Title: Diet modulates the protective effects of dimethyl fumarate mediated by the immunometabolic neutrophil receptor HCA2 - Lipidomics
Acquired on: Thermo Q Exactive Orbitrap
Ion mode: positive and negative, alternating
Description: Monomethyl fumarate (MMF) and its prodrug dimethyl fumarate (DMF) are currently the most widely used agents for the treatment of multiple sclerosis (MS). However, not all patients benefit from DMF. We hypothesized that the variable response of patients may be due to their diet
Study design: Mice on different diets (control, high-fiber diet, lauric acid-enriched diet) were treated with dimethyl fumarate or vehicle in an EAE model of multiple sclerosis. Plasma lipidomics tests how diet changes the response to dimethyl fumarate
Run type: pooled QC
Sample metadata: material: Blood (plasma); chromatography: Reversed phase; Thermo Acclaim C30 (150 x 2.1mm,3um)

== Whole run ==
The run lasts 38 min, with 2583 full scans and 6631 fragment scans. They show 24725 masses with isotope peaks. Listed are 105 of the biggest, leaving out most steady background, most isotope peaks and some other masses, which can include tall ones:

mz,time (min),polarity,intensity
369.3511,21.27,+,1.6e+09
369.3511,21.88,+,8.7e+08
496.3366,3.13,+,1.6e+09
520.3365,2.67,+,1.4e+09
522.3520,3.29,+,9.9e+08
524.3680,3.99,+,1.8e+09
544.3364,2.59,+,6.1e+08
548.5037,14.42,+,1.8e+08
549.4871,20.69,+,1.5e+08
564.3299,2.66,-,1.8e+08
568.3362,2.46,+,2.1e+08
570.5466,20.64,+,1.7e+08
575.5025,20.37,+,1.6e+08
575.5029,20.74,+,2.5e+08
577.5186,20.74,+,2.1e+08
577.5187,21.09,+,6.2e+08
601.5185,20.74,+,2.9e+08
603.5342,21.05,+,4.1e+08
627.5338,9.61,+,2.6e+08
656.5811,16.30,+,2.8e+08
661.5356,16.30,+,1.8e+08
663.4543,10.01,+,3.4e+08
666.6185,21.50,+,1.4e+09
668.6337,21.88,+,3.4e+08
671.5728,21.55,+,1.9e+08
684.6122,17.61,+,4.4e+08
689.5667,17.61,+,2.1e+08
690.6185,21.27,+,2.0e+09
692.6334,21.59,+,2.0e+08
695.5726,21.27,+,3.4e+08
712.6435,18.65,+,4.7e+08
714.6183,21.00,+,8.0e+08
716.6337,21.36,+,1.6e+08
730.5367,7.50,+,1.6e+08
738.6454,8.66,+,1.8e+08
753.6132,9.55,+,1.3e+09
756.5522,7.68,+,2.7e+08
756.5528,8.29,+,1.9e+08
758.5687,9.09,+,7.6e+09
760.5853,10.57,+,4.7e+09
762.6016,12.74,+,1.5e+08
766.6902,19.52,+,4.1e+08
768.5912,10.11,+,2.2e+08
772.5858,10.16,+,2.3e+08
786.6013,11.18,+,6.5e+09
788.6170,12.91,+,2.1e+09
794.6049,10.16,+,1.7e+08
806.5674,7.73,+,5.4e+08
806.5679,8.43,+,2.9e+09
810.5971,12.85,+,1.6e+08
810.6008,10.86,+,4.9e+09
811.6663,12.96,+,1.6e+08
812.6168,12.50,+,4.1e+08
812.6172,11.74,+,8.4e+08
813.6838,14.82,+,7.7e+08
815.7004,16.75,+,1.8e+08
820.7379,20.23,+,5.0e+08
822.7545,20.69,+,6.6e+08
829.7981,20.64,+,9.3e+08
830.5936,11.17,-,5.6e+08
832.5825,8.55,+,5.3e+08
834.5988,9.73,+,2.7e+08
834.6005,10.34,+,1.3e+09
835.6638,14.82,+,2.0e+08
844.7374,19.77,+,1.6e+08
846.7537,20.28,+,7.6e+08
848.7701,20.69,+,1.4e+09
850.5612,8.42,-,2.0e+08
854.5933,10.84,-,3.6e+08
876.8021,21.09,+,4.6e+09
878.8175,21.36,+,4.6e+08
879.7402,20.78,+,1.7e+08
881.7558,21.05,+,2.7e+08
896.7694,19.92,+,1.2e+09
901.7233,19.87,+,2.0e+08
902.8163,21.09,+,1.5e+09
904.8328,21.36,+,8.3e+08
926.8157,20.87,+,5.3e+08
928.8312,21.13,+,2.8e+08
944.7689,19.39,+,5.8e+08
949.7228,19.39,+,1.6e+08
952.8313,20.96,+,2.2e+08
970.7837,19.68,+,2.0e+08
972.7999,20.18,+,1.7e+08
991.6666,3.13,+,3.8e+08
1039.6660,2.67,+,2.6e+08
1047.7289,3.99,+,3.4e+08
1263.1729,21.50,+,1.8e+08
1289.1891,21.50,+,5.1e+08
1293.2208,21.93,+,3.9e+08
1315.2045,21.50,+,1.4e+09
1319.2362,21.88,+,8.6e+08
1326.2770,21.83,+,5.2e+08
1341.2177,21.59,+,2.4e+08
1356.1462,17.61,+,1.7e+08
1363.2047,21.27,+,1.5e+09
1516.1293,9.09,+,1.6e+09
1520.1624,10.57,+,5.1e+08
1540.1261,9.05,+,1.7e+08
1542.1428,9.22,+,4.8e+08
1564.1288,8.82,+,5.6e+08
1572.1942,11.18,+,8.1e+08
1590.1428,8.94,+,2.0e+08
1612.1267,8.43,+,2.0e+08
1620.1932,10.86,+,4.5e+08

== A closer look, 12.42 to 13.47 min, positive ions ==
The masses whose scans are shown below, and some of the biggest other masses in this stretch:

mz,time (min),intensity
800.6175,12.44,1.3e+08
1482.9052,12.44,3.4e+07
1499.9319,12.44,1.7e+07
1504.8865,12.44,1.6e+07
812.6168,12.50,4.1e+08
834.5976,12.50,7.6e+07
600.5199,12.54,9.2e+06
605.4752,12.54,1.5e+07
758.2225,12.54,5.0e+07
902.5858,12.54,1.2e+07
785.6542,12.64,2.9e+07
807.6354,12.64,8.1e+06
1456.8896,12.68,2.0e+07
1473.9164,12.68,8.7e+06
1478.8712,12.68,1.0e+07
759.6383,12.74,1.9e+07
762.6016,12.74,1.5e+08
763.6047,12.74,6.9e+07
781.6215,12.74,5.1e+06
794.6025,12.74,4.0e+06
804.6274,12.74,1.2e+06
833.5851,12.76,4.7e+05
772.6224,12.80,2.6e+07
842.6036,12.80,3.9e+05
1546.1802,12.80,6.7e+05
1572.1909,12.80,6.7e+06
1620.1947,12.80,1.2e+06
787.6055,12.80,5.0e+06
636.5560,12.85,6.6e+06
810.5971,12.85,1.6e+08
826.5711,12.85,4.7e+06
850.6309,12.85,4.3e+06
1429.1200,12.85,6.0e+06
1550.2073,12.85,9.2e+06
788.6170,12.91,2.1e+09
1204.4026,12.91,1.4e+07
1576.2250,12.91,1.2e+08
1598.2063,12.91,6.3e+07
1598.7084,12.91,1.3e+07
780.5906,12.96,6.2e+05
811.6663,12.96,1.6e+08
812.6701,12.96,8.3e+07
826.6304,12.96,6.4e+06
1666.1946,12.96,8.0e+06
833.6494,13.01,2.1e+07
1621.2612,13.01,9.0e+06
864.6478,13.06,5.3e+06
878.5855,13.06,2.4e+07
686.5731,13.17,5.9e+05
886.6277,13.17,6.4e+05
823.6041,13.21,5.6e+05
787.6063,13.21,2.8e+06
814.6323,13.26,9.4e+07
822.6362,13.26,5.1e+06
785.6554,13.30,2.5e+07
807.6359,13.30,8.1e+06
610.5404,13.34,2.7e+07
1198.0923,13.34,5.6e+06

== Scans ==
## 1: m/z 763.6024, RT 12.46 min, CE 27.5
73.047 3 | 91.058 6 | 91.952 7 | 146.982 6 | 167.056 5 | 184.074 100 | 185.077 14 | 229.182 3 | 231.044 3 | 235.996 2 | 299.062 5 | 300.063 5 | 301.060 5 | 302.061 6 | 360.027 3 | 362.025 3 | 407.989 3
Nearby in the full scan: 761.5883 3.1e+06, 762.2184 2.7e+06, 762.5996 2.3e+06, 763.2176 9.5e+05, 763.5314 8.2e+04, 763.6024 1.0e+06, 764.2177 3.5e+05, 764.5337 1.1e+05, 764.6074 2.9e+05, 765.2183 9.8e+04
Probably PC 34:0, C42H84NO8P, as [M+H]+. The selected precursor is its M+1 isotope peak. The spectrum may be mixed.

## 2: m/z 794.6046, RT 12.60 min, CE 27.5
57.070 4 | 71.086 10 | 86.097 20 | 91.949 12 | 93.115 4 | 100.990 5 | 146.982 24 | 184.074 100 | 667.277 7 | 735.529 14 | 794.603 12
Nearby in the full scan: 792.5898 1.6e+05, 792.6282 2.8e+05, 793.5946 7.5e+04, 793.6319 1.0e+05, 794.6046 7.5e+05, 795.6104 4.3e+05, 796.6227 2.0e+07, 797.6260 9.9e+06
Ion C46H85NO7P+, likely [M+H]+ of C46H84NO7P; structure open. Likely class: Glycerophospholipids. This scan alone may not settle the call.
Peaks: 794.603 = C46H85NO7P+ precursor; 735.529 = C43H76O7P+; 184.074 = C5H15NO4P+; 86.097 = C5H12N+; 71.086 = C5H11+; 57.070 = C4H9+

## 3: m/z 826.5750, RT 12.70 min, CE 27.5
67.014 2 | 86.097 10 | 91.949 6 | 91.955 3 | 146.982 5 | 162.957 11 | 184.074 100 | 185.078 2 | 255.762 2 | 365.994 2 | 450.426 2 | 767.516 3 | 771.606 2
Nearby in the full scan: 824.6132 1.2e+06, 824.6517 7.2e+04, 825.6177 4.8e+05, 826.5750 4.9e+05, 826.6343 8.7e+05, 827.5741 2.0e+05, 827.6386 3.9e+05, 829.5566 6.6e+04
Probably PC 36:1, C44H86NO8P, as [M+K]+. Another ion of the same compound would help confirm this. The spectrum may be mixed.
Peaks: 162.957 = C2H5KO4P+; 86.097 = C5H12N+

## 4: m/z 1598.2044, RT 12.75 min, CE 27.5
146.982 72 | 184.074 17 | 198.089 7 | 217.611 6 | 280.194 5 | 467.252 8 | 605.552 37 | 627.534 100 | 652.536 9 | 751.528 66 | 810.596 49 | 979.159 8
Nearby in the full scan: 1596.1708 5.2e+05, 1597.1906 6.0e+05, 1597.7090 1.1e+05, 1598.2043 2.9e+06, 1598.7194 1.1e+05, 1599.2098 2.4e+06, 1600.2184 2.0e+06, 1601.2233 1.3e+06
Appears at about the same time as scan 3, and the two masses fit one molecule, C44H86NO8P, as [M+K]+ there and [2M+Na]+ here. That would make the ion C88H172N2NaO16P2+.

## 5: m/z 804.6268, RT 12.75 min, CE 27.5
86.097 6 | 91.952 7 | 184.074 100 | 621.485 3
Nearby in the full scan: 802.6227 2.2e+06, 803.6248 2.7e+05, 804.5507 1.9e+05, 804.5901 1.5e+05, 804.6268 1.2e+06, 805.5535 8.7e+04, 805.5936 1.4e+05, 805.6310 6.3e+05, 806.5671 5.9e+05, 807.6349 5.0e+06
Tentatively the lipid PC 37:1 (C45H88NO8P, [M+H]+). The selected precursor is its M+2 isotope peak.

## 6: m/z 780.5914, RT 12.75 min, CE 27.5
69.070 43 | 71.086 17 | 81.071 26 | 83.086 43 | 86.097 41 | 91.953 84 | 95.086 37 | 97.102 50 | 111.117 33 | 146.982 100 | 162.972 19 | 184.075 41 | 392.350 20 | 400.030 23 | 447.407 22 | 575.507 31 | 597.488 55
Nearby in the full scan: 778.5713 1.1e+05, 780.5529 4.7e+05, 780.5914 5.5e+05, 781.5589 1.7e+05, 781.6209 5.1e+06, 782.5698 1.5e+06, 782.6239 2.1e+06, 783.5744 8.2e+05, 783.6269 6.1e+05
Low-mass fragments fit 111.117 C8H15+, 97.102 C7H13+, 95.086 C7H11+, 86.097 C5H12N+, 83.086 C6H11+, 81.071 C6H9+, 71.086 C5H11+, 69.070 C5H9+.

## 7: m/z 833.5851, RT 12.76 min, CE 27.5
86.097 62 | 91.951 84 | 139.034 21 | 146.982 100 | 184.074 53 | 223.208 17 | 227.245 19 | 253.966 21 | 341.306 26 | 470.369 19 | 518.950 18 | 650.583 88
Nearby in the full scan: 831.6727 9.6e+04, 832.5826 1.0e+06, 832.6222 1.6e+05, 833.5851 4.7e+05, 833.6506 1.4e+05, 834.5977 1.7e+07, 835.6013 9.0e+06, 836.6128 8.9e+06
Probably PC 38:4, C46H84NO8P, as [M+Na]+. The selected precursor is its M+1 isotope peak.

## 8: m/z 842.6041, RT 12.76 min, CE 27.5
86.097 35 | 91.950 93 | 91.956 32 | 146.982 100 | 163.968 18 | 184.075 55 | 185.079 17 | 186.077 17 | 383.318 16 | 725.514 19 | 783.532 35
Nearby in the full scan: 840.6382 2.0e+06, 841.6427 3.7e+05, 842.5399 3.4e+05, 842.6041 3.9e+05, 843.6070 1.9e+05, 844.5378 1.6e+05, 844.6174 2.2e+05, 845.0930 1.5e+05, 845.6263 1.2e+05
Ion C48H86NNaO7P+, likely [M+Na]+ of C48H86NO7P; structure open. Likely class: Glycerophospholipids.
Peaks: 783.532 = C45H77NaO7P+; 725.514 = C42H73NNaO5P+•; 383.318 = C23H43O4+; 146.982 = C2H5NaO4P+; 86.097 = C5H12N+

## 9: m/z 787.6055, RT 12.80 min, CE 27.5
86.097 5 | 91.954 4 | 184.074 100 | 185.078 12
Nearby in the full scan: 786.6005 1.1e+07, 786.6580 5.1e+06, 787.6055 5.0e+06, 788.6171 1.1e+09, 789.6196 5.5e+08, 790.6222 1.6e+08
Best ion formula, uncertain: C44H85NO8P+. The selected precursor is its M+1 isotope peak.

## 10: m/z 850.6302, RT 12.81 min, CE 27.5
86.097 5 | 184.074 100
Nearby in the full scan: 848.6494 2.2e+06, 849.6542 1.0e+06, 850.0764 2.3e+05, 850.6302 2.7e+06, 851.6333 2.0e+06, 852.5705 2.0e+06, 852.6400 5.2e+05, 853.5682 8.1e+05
Ion formula C49H89NO8P+; adduct and structure open. Likely class: Glycerophospholipids.
Peaks: 184.074 = C5H15NO4P+; 86.097 = C5H12N+

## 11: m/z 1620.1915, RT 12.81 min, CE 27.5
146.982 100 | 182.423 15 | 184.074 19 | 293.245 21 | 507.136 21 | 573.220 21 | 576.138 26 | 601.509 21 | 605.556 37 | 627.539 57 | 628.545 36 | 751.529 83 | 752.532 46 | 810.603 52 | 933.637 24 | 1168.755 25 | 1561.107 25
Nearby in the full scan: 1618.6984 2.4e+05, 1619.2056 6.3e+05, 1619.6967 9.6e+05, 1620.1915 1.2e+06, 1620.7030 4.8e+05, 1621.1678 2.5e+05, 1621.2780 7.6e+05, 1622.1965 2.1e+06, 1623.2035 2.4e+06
Ion formula C92H169N2O16P2+; adduct and structure open. Another ion of the same compound would help confirm this. Some main peaks are unassigned, so the spectrum may be mixed.

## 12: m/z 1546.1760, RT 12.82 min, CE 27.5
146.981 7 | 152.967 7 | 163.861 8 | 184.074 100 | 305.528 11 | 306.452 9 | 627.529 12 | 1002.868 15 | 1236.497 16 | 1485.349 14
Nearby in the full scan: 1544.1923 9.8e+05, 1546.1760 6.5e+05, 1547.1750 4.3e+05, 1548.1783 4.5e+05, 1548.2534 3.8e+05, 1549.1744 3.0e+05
Probably PC 34:0, C42H84NO8P, as [2M+Na]+. Another ion of the same compound would help confirm this.

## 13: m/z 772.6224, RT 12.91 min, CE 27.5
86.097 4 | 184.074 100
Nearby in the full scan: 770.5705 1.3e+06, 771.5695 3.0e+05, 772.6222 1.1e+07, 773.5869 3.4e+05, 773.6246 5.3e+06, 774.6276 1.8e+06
[M+H]+ of PC O-36:2, C44H86NO7P.
Peaks: 184.074 = C5H15NO4P+

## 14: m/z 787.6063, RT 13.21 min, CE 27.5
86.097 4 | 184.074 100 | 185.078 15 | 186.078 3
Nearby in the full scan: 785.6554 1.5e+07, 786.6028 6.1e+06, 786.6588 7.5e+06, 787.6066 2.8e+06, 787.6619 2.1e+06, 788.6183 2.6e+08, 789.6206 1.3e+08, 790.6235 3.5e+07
Ion formula C44H85NO8P+; adduct and structure open. Likely class: Glycerophospholipids. The selected precursor is its M+1 isotope peak.

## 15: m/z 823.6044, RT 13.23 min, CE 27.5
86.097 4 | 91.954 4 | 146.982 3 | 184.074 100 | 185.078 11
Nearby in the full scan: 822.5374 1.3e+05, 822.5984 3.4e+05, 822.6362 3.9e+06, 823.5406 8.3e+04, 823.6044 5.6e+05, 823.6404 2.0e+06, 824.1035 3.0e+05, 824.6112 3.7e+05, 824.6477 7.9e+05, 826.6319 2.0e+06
Tentatively the lipid SM 40:2;O2 (C45H89N2O6P, [M+K]+). Another ion of the same compound would help confirm this. The spectrum may be mixed.

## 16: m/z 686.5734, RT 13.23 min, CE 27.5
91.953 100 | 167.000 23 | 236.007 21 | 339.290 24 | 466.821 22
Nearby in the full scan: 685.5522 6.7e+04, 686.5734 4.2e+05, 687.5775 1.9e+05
Best ion formula, uncertain: C43H76NO5+. Another ion of the same compound would help confirm this. Some main peaks are unassigned, so the spectrum may be mixed.

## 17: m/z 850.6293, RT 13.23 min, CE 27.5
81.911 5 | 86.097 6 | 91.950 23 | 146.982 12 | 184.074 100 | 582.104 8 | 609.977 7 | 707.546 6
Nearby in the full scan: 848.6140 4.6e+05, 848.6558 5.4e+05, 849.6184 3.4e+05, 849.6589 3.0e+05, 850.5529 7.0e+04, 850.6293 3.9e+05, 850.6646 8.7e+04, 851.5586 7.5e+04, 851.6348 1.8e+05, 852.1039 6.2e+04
Best ion formula, uncertain: C49H89NO8P+.
Peaks: 184.074 = C5H15NO4P+; 86.097 = C5H12N+

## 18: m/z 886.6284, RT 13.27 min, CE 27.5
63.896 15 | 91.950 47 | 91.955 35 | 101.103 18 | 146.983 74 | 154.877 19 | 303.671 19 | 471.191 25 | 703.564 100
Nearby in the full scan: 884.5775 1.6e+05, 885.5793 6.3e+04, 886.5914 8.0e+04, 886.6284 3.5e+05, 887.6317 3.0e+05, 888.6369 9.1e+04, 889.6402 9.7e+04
Ion C50H90NNaO8P+, likely [M+Na]+ of C50H90NO8P; structure open. Likely class: Glycerophospholipids. This scan alone may not settle the call.
Peaks: 146.983 = C2H5NaO4P+

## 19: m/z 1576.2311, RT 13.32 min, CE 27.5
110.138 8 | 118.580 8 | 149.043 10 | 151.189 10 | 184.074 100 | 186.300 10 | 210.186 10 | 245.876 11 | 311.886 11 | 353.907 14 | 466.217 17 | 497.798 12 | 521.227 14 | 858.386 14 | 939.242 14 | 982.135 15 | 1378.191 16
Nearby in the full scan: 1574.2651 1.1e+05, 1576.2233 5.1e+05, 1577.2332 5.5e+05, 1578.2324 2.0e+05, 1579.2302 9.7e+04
This mass peaks at the same time as that of scan 3, and together they fit one molecule, C44H86NO8P, as [M+K]+ there and [2M+H]+ here. Probably PC 36:1, C44H86NO8P, as [2M+H]+. Another ion of the same compound would help confirm this.
Peaks: 210.186 = C13H24NO+; 184.074 = C5H15NO4P+

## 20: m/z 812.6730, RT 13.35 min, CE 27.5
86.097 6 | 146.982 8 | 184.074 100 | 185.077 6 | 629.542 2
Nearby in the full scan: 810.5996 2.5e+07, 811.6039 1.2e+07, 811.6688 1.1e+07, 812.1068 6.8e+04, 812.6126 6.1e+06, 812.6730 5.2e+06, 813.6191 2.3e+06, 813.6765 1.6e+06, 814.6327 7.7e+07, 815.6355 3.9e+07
Probably SM 42:3;O2, C47H91N2O6P, as [M+H]+. The selected precursor is its M+1 isotope peak. The spectrum may be mixed.

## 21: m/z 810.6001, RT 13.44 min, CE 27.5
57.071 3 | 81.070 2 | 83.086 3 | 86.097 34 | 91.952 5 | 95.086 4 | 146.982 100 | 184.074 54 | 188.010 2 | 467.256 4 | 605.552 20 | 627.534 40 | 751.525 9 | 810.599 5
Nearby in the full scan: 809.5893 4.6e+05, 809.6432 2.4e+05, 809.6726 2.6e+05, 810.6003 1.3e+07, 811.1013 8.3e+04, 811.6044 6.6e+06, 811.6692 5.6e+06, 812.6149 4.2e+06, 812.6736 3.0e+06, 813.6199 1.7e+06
This mass peaks at the same time as that of scan 3, and together they fit one molecule, C44H86NO8P, as [M+K]+ there and [M+Na]+ here. That would make the ion C44H86NNaO8P+.
Peaks: 810.599 = C44H86NNaO8P+ precursor; 751.525 = C41H77NaO8P+; 467.256 = C23H41NaO6P+; 146.982 = C2H5NaO4P+; 86.097 = C5H12N+

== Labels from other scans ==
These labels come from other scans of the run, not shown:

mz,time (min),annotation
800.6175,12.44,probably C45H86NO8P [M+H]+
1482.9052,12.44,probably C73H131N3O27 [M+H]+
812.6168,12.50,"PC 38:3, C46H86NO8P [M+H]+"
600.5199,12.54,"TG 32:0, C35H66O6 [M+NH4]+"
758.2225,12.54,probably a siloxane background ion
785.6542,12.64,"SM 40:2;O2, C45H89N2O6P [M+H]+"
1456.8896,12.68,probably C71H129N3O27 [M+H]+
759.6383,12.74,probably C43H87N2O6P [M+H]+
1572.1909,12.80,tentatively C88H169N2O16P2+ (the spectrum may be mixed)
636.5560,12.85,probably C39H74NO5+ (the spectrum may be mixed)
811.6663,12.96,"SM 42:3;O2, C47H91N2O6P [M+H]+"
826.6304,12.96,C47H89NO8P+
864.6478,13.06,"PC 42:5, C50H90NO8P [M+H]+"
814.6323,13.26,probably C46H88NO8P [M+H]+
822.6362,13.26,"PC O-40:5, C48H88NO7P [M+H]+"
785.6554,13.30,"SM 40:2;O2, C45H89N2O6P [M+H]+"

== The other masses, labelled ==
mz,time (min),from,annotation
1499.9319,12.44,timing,probably [M+NH4]+ of the molecule that gives 1482.9052 (C73H131N3O27)
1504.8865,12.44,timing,probably [M+Na]+ of the molecule that gives 1482.9052 (C73H131N3O27)
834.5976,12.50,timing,probably [M+Na]+ of the molecule that gives 812.6168 (PC 38:3)
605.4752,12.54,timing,probably [M+Na]+ of the molecule that gives 600.5199 (TG 32:0)
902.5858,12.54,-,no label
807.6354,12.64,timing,probably [M+Na]+ of the molecule that gives 785.6542 (SM 40:2;O2)
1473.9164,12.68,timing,probably [M+NH4]+ of the molecule that gives 1456.8896 (C71H129N3O27)
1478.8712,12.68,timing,probably [M+Na]+ of the molecule that gives 1456.8896 (C71H129N3O27)
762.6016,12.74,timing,probably [M+H]+ of the molecule that gives 1546.1802 (likely PC 34:0)
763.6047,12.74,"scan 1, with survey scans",probably an isotope peak of 762.6016
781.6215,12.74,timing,probably [M+Na]+ of the molecule that gives 759.6383 (C43H87N2O6P)
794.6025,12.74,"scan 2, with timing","probably C46H84NO7P [M+H]+, though it may just be [M+Na]+ of the molecule that gives 772.6224 (PC O-36:2)"
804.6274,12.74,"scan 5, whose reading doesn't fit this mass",no label
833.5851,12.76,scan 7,perhaps an isotope peak of C46H84NNaO8P+
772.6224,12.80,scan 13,"PC O-36:2, C44H86NO7P [M+H]+"
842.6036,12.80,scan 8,probably C48H86NO7P [M+Na]+
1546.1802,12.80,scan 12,"likely PC 34:0, C42H84NO8P [2M+Na]+"
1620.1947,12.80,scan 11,probably C92H169N2O16P2+ (the spectrum may be mixed)
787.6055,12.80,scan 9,perhaps an isotope peak of C44H85NO8P+
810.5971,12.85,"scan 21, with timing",probably [M+Na]+ of the molecule that gives 826.5711 (likely PC 36:1)
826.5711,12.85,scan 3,"likely PC 36:1, C44H86NO8P [M+K]+ (the spectrum may be mixed)"
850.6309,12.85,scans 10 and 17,C49H89NO8P+
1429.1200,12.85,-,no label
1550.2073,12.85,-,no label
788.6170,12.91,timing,probably [M+H]+ of the molecule that gives 826.5711 (likely PC 36:1)
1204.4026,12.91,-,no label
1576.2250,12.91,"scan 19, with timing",probably [2M+H]+ of the molecule that gives 826.5711 (likely PC 36:1)
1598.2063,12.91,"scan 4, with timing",probably [2M+Na]+ of the molecule that gives 826.5711 (likely PC 36:1)
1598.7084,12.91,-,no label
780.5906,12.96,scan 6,no label
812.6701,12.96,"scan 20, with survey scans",probably an isotope peak of 811.6663
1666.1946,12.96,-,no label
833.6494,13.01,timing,probably [M+Na]+ of the molecule that gives 811.6663 (SM 42:3;O2)
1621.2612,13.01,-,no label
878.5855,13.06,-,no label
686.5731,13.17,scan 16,tentatively C43H76NO5+ (the spectrum may be mixed)
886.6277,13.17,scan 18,probably C50H90NO8P [M+Na]+
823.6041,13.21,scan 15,"tentatively SM 40:2;O2, C45H89N2O6P [M+K]+ (the spectrum may be mixed)"
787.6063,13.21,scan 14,perhaps an isotope peak of C44H85NO8P+
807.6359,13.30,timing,probably [M+Na]+ of the molecule that gives 785.6554 (SM 40:2;O2)
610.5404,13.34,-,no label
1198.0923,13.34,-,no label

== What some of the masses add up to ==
- At 12.44 min, 3 masses probably come from one molecule, C73H131N3O27: 1482.9052 [M+H]+, 1504.8865 [M+Na]+ and 1499.9319 [M+NH4]+.
- At 12.50 min, 2 masses probably come from one molecule, PC 38:3 (C46H86NO8P): 812.6168 [M+H]+ and 834.5976 [M+Na]+.
- At 12.54 min, 2 masses probably come from one molecule, TG 32:0 (C35H66O6): 600.5199 [M+NH4]+ and 605.4752 [M+Na]+.
- At 12.64 min, 2 masses probably come from one molecule, SM 40:2;O2 (C45H89N2O6P): 785.6542 [M+H]+ and 807.6354 [M+Na]+.
- At 12.68 min, 3 masses probably come from one molecule, C71H129N3O27: 1456.8896 [M+H]+, 1478.8712 [M+Na]+ and 1473.9164 [M+NH4]+.
- At 12.74 min, 2 masses probably come from one molecule, C43H87N2O6P: 759.6383 [M+H]+ and 781.6215 [M+Na]+.
- At 12.80 min, 2 masses probably come from one molecule, likely PC 34:0 (C42H84NO8P): 1546.1802 [2M+Na]+ and 762.6016 [M+H]+.
- At 12.85 min, 5 masses probably come from one molecule, likely PC 36:1 (C44H86NO8P): 826.5711 [M+K]+, 788.6170 [M+H]+, 810.5971 [M+Na]+, 1576.2250 [2M+H]+ and 1598.2063 [2M+Na]+.
- At 12.96 min, 2 masses probably come from one molecule, SM 42:3;O2 (C47H91N2O6P): 811.6663 [M+H]+ and 833.6494 [M+Na]+.
- At 13.30 min, 2 masses probably come from one molecule, SM 40:2;O2 (C45H89N2O6P): 785.6554 [M+H]+ and 807.6359 [M+Na]+.